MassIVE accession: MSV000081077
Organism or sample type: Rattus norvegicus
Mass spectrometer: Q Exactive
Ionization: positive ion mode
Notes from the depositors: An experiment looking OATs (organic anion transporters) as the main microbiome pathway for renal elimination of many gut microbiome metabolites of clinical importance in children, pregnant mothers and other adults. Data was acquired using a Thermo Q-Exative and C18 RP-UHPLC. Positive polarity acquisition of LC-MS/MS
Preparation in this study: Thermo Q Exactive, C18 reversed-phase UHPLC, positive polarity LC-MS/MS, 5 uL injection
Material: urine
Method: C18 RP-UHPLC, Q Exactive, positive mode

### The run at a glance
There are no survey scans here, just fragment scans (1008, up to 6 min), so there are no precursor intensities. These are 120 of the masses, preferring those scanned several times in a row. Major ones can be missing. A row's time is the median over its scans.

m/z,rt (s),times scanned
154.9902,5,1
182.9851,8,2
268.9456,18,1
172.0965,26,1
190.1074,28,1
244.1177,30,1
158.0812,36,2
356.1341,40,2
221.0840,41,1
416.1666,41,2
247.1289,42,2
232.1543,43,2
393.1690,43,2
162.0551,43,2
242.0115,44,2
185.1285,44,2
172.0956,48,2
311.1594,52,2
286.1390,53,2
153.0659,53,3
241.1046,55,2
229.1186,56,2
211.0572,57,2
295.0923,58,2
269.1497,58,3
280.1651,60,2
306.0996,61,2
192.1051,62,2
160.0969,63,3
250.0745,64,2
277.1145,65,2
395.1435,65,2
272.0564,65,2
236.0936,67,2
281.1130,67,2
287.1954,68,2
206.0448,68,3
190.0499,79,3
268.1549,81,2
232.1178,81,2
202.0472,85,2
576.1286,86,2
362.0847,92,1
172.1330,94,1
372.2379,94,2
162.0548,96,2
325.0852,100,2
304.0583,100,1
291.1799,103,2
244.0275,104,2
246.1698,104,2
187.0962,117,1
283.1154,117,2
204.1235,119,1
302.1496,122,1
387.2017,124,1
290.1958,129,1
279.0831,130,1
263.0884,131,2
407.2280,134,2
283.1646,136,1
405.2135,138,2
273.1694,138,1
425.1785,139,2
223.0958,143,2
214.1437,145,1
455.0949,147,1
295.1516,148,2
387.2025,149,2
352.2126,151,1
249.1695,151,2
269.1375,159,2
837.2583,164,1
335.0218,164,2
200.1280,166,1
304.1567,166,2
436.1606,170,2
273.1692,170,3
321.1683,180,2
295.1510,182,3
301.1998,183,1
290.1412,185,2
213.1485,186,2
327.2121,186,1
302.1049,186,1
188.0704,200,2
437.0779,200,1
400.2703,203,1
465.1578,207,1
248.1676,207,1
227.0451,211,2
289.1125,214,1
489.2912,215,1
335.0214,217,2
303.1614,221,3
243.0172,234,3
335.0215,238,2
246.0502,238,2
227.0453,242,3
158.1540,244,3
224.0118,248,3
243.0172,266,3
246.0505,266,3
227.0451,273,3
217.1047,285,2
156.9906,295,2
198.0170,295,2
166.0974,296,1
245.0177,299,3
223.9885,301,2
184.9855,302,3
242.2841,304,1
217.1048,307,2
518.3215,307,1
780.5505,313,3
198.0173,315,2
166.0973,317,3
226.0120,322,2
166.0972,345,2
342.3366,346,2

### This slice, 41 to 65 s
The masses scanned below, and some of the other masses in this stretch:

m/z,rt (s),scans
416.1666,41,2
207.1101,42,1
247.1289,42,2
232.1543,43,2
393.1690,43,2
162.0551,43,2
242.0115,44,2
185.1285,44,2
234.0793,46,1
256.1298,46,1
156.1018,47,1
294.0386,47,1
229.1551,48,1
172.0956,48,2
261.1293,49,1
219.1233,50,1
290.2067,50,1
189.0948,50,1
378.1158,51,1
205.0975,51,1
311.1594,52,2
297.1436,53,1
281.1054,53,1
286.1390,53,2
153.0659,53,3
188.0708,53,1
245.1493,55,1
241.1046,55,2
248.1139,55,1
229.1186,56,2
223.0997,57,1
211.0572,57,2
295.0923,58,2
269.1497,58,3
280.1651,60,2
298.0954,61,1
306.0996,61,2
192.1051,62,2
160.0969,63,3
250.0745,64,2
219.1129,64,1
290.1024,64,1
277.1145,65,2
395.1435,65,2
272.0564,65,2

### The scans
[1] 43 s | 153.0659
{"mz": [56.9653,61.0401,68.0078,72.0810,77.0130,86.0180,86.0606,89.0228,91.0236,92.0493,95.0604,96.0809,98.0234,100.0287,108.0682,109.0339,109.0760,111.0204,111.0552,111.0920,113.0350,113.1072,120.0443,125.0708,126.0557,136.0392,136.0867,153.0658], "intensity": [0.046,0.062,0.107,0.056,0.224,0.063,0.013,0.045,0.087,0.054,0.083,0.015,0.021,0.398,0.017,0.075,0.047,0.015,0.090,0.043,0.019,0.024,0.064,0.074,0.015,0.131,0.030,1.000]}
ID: Ion C7H9N2O2+, likely [M+H]+ of C7H8N2O2; structure open.

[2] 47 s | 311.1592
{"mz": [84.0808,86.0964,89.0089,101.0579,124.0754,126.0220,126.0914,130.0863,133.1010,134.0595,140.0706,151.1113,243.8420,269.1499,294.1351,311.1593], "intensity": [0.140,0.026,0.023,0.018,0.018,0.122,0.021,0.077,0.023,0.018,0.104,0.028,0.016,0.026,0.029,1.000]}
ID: Ion C15H23N2O5+, likely [M+H]+ of C15H22N2O5; structure open. Estimated probability 0.75.
Peaks: 84.0808 = C5H10N+ | 86.0964 = C5H12N+ | 124.0754 = C7H10NO+ | 126.0914 = C7H12NO+ | 130.0863 = C6H12NO2+ | 133.1010 = C10H13+ | 134.0595 = C8H8NO+ | 140.0706 = C7H10NO2+ | 151.1113 = C10H15O+ | 269.1499 = C13H21N2O4+ | 311.1593 = precursor

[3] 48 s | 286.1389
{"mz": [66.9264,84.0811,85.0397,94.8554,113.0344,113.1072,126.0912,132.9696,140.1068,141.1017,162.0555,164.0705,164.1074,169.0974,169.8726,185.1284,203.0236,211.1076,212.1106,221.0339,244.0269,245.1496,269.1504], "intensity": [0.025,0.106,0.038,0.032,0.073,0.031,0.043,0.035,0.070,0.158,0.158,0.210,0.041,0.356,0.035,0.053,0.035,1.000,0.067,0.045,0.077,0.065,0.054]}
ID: Best ion formula, uncertain: C12H20N3O5+. A better scan would help confirm this. Estimated probability 0.73.
Peaks: 84.0811 = C5H10N+ | 113.0344 = C4H5N2O2+ | 126.0912 = C7H12NO+ | 140.1068 = C8H14NO+ | 141.1017 = C7H13N2O+ | 162.0555 = C9H8NO2+ | 164.0705 = C9H10NO2+ | 164.1074 = C10H14NO+ | 169.0974 = C8H13N2O2+ | 185.1284 = C9H17N2O2+ | 211.1076 = C10H15N2O3+

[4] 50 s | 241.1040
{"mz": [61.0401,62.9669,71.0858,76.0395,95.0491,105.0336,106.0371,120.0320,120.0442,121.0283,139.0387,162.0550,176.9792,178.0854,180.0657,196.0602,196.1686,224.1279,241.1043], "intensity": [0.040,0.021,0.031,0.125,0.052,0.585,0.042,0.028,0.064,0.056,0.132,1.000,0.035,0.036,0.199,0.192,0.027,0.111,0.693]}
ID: Composition C10H18NaO5+; not identified further. This ion alone may not settle the call. Some main peaks are unassigned, so the spectrum may be mixed.

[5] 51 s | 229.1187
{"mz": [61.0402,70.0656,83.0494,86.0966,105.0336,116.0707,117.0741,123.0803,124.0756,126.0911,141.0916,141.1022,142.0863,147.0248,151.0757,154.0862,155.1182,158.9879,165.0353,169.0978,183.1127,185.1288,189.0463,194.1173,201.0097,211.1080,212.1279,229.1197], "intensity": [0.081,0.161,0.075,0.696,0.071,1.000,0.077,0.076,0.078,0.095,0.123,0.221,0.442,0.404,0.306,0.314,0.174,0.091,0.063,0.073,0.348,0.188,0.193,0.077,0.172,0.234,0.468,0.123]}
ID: Ion C10H17N2O4+, likely [M+H]+ of C10H16N2O4; structure open. Estimated probability 0.92.
Peaks: 70.0656 = C4H8N+ | 83.0494 = C5H7O+ | 86.0966 = C5H12N+ | 105.0336 = C7H5O+ | 116.0707 = C5H10NO2+ | 123.0803 = C8H11O+ | 124.0756 = C7H10NO+ | 126.0911 = C7H12NO+ | 141.0916 = C8H13O2+ | 141.1022 = C7H13N2O+ | 142.0863 = C7H12NO2+ | 151.0757 = C9H11O2+ | 154.0862 = C8H12NO2+ | 155.1182 = C8H15N2O+ | 169.0978 = C8H13N2O2+ | 183.1127 = C9H15N2O2+ | 185.1288 = C9H17N2O2+ | 211.1080 = C10H15N2O3+ | 229.1197 = precursor

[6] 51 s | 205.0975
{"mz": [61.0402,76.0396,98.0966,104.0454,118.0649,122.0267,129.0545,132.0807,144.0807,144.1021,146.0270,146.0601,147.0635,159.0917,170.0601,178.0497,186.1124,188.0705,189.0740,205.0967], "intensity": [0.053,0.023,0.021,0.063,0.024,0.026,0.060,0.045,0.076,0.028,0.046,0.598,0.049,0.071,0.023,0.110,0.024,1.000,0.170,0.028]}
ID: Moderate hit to Tryptophan, NC(Cc1c[nH]c2ccccc12)C(=O)O; C11H12N2O2 as [M+H]+. The formula is firmer than the structure. The isomer O=C(O)CNCc1c[nH]c2ccccc12 fits about as well.
Peaks: 118.0649 = C8H8N+ | 132.0807 = C9H10N+ | 144.0807 = C10H10N+ | 146.0601 = C9H8NO+ | 159.0917 = C10H11N2+ | 170.0601 = C11H8NO+ | 188.0705 = C11H10NO2+ | 205.0967 = precursor

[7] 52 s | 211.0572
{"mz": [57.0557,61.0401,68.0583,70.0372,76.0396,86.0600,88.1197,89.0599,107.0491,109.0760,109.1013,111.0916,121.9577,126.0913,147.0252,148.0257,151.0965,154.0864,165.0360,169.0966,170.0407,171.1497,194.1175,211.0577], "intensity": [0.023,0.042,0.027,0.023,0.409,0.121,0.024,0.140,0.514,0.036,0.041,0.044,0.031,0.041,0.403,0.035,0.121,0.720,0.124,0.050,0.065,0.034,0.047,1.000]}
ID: Best ion formula, uncertain: C8H12NaO5+. This ion alone may not settle the call.

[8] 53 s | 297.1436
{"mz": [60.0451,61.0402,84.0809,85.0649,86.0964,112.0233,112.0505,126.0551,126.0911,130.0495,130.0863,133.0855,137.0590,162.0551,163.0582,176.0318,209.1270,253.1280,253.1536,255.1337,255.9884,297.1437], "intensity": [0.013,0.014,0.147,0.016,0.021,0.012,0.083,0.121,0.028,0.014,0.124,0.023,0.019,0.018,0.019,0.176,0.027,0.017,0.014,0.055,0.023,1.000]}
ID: Ion C14H21N2O5+, likely [M+H]+ of C14H20N2O5; structure open. A better scan would help confirm this. Estimated probability 0.89.
Peaks: 60.0451 = C2H6NO+ | 84.0809 = C5H10N+ | 85.0649 = C5H9O+ | 86.0964 = C5H12N+ | 112.0233 = CH6NO5+ | 126.0551 = C6H8NO2+ | 126.0911 = C7H12NO+ | 130.0495 = C5H8NO3+ | 130.0863 = C6H12NO2+ | 133.0855 = C6H13O3+ | 137.0590 = C8H9O2+ | 162.0551 = C9H8NO2+ | 255.1337 = C12H19N2O4+ | 297.1437 = precursor
Candidates, with the chance of each: CC(=O)NC(CCCCn1ccc(=O)c(O)c1C)C(=O)O as [M+H]+ (in silico), p=0.06 | CC(=O)NC(CCCC[n+]1cc(O)cc(CO)c1)C(=O)O as [M]+, p=0.06 | CC(=O)NC(CCCCn1cc(O)c(=O)cc1C)C(=O)O as [M+H]+ (in silico), p=0.05 | not listed, p=0.83

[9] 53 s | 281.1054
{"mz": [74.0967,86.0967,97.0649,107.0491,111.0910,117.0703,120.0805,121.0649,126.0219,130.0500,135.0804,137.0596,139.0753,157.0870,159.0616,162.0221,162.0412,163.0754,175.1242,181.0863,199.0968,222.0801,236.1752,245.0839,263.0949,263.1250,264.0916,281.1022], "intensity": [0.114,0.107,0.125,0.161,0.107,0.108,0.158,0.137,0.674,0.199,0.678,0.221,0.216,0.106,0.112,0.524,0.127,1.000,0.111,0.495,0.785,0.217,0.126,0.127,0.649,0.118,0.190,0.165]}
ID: Neutral losses: H2O to 263.0949, 2 H2O to 245.0839. Small ions: 135.0804 C9H11O+, 121.0649 C8H9O+, 120.0805 C8H10N+, 117.0703 C9H9+, 111.0910 C6H11N2+, 107.0491 C7H7O+, 97.0649 C6H9O+, 86.0967 C5H12N+, 74.0967 C4H12N+.

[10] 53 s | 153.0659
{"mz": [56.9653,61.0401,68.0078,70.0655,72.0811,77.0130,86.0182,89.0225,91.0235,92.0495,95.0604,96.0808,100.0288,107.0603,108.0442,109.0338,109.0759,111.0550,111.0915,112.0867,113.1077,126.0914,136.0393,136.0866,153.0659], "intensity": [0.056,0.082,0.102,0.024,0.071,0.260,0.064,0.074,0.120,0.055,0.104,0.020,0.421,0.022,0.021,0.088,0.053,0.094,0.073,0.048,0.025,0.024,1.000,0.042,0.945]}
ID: Ion C7H9N2O2+, likely [M+H]+ of C7H8N2O2; structure open. Estimated probability 0.75.
Peaks: 77.0130 = C4HN2+ | 92.0495 = C6H6N+ | 95.0604 = C5H7N2+ | 109.0759 = C6H9N2+ | 111.0550 = C5H7N2O+ | 136.0393 = C7H6NO2+ | 153.0659 = precursor

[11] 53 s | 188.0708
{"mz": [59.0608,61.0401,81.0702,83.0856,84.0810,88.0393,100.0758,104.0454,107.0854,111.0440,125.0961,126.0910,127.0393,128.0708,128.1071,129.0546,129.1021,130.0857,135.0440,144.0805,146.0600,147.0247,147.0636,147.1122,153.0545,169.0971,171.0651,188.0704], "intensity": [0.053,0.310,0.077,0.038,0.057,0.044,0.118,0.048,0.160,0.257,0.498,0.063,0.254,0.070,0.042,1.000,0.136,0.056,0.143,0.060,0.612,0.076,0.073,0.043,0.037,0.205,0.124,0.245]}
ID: Comes out with scan 6, and together they fit one molecule, C11H12N2O2, as [M+H]+ there and [M+H-NH3]+ here. So this ion is probably C11H10NO2+.

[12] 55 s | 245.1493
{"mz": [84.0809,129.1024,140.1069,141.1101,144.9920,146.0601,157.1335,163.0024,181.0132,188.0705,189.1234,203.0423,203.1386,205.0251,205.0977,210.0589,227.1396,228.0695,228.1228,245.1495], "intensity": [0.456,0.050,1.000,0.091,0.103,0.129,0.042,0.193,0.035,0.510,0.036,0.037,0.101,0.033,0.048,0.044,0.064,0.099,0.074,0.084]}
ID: Ion C11H21N2O4+, likely [M+H]+ of C11H20N2O4; structure open. Estimated probability 0.97.
Peaks: 84.0809 = C5H10N+ | 129.1024 = C6H13N2O+ | 140.1069 = C8H14NO+ | 146.0601 = C9H8NO+ | 157.1335 = C8H17N2O+ | 203.1386 = C9H19N2O3+ | 227.1396 = C11H19N2O3+ | 228.1228 = C11H18NO4+ | 245.1495 = precursor
Candidates for C11H20N2O4 [M+H]+, with the chance of each: 2-acetamido-6-(propanoylamino)hexanoic acid, CCC(=O)NCCCCC(NC(C)=O)C(=O)O (in silico), p=0.15 | not listed, p=0.85

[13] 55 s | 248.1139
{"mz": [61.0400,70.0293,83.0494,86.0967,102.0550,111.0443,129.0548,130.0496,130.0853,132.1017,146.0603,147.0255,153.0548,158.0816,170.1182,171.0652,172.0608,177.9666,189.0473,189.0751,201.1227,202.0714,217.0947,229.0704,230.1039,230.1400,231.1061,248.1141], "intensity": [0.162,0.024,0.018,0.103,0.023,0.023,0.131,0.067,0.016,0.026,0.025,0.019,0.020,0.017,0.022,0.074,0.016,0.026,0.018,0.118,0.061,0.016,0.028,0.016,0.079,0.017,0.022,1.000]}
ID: Neutral losses: H2O to 230.1039, C6H10O4 to 102.0550. Small ions: 170.1182 C9H16NO2+, 158.0816 C7H12NO3+, 132.1017 C6H14NO2+, 130.0496 C5H8NO3+, 129.0548 C6H9O3+, 111.0443 C6H7O2+, 102.0550 C4H8NO2+, 86.0967 C5H12N+, 83.0494 C5H7O+, 70.0293 C3H4NO+.

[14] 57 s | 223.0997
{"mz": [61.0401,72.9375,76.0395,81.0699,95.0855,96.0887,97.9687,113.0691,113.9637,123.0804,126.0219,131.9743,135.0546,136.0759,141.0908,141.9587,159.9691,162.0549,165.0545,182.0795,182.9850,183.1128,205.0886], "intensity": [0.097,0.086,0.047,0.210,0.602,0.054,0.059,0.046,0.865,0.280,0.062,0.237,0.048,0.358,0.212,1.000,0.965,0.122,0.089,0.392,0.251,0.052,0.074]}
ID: Best ion formula, uncertain: C9H19O4S+. This spectrum alone may not be enough to confirm it. Some main peaks are unassigned, so the spectrum may be mixed.

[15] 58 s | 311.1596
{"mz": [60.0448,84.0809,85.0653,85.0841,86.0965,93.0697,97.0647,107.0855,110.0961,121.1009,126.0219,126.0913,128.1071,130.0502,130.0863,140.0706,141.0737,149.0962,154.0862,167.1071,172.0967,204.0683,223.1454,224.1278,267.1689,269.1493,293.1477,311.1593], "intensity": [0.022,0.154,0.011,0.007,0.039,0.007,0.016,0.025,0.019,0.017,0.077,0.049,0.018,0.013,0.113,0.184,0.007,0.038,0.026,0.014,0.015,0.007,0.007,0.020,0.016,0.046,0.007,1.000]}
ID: Ion C15H23N2O5+, likely [M+H]+ of C15H22N2O5; structure open. Estimated probability 0.95. Class: Carboxylic acids and derivatives.
Peaks: 60.0448 = C2H6NO+ | 84.0809 = C5H10N+ | 85.0653 = C5H9O+ | 86.0965 = C5H12N+ | 97.0647 = C6H9O+ | 107.0855 = C8H11+ | 110.0961 = C7H12N+ | 121.1009 = C9H13+ | 126.0913 = C7H12NO+ | 128.1071 = C7H14NO+ | 130.0502 = C5H8NO3+ | 130.0863 = C6H12NO2+ | 140.0706 = C7H10NO2+ | 149.0962 = C10H13O+ | 154.0862 = C8H12NO2+ | 167.1071 = C10H15O2+ | 172.0967 = C8H14NO3+ | 224.1278 = C12H18NO3+ | 269.1493 = C13H21N2O4+ | 311.1593 = precursor
Candidates for C15H22N2O5 [M+H]+, with the chance of each: COc1cn(CCCCC(NC(C)=O)C(=O)O)c(C)cc1=O (in silico), p=0.07 | CCc1c(O)c(=O)ccn1CCCCC(NC(C)=O)C(=O)O (in silico), p=0.03 | not listed, p=0.90

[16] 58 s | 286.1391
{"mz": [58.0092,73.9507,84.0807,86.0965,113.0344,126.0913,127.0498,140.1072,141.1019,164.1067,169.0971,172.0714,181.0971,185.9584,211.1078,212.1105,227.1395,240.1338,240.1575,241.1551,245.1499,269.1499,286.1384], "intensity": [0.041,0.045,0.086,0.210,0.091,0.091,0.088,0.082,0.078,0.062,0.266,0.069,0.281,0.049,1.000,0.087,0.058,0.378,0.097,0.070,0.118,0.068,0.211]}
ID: Ion C12H20N3O5+, likely [M+H]+ of C12H19N3O5; structure open. Estimated probability 0.72.
Peaks: 84.0807 = C5H10N+ | 86.0965 = C5H12N+ | 113.0344 = C4H5N2O2+ | 126.0913 = C7H12NO+ | 127.0498 = C5H7N2O2+ | 140.1072 = C8H14NO+ | 141.1019 = C7H13N2O+ | 164.1067 = C10H14NO+ | 169.0971 = C8H13N2O2+ | 172.0714 = C6H10N3O3+ | 181.0971 = C9H13N2O2+ | 211.1078 = C10H15N2O3+ | 227.1395 = C11H19N2O3+ | 240.1338 = C11H18N3O3+ | 286.1384 = precursor

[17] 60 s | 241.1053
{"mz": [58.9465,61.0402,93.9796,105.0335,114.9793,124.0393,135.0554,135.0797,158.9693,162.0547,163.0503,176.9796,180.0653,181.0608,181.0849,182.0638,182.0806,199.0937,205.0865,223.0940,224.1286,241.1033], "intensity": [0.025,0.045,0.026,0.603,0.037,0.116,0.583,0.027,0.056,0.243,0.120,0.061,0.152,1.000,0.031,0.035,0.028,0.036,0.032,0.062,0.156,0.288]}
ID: Best ion formula, uncertain: C10H18NaO5+. This ion alone may not settle the call. Some main peaks are unassigned, so the spectrum may be mixed.

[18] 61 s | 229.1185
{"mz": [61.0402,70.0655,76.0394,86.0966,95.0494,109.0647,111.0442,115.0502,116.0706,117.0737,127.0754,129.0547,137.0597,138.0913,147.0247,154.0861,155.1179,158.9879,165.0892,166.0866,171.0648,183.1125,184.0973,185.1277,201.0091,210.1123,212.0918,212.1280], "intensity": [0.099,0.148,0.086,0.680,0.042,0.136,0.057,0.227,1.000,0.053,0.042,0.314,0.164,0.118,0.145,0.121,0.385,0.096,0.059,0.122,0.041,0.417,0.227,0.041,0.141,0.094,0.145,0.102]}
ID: Composition C10H17N2O4+; not identified further. Estimated probability 1.00. Class: Carboxylic acids and derivatives.
Peaks: 70.0655 = C4H8N+ | 76.0394 = C2H6NO2+ | 86.0966 = C5H12N+ | 95.0494 = C6H7O+ | 109.0647 = C7H9O+ | 111.0442 = C6H7O2+ | 115.0502 = C4H7N2O2+ | 116.0706 = C5H10NO2+ | 127.0754 = C7H11O2+ | 129.0547 = C6H9O3+ | 137.0597 = C8H9O2+ | 138.0913 = C8H12NO+ | 154.0861 = C8H12NO2+ | 155.1179 = C8H15N2O+ | 166.0866 = C9H12NO2+ | 171.0648 = C8H11O4+ | 183.1125 = C9H15N2O2+ | 184.0973 = C9H14NO3+ | 185.1277 = C9H17N2O2+ | 212.0918 = C10H14NO4+

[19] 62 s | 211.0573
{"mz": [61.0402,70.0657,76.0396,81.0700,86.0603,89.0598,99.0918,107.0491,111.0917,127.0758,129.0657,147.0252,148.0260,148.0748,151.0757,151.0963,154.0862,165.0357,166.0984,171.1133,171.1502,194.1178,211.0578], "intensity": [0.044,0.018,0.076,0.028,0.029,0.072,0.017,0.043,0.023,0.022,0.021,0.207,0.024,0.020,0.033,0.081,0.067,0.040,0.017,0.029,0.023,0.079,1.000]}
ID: Best ion formula, uncertain: C8H12NaO5+. This ion alone may not settle the call.

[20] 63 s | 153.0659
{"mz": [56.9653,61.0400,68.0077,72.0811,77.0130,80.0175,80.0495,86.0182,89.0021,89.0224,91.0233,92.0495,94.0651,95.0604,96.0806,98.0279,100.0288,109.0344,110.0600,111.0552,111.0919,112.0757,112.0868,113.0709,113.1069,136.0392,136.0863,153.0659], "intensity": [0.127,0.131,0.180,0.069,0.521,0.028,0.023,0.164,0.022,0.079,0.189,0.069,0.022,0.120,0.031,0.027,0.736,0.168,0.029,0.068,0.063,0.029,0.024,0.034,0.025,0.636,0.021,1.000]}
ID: Ion C7H9N2O2+, likely [M+H]+ of C7H8N2O2; structure open.

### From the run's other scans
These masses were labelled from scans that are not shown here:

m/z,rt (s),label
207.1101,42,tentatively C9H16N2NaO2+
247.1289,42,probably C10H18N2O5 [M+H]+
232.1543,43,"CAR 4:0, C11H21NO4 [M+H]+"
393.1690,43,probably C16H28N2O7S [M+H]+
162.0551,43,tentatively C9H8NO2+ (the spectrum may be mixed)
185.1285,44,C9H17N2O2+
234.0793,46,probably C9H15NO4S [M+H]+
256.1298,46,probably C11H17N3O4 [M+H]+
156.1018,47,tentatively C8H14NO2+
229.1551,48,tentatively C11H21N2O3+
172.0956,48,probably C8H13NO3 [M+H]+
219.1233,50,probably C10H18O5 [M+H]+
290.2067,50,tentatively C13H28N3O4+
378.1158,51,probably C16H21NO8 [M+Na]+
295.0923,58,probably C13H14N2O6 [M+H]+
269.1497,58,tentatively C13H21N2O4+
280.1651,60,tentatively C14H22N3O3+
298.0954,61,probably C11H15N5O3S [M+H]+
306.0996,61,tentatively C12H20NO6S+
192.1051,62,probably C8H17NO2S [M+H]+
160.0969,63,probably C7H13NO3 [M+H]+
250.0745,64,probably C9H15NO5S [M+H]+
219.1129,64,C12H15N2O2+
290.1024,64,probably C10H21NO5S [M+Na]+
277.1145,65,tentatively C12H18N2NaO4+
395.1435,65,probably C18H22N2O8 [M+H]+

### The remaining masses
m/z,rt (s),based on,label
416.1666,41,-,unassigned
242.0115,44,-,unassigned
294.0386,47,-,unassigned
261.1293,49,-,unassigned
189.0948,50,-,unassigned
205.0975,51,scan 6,"tentatively Tryptophan or an isomer, C11H12N2O2 [M+H]+"
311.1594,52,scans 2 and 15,probably C15H22N2O5 [M+H]+
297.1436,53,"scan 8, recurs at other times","probably C14H20N2O5 [M+H]+ (perhaps background, or a peak's tail)"
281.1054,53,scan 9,unassigned
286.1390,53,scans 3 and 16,probably C12H19N3O5 [M+H]+
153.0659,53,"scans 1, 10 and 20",probably C7H8N2O2 [M+H]+
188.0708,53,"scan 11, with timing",probably [M+H-NH3]+ of the molecule that gives 205.0975 (tentatively Tryptophan or an isomer)
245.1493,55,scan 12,probably C11H20N2O4 [M+H]+
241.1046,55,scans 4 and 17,probably C10H18NaO5+ (the spectrum may be mixed)
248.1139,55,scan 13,unassigned
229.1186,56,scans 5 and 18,probably C10H16N2O4 [M+H]+
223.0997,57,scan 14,tentatively C9H19O4S+ (the spectrum may be mixed)
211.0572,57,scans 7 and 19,tentatively C8H12NaO5+
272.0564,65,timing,probably [M+Na]+ of the molecule that gives 250.0745 (C9H15NO5S)

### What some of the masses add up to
- At 51 s, 2 masses probably come from one molecule, tentatively Tryptophan or an isomer (C11H12N2O2): 205.0975 [M+H]+ and 188.0708 [M+H-NH3]+.
- At 64 s, 2 masses probably come from one molecule, C9H15NO5S: 250.0745 [M+H]+ and 272.0564 [M+Na]+.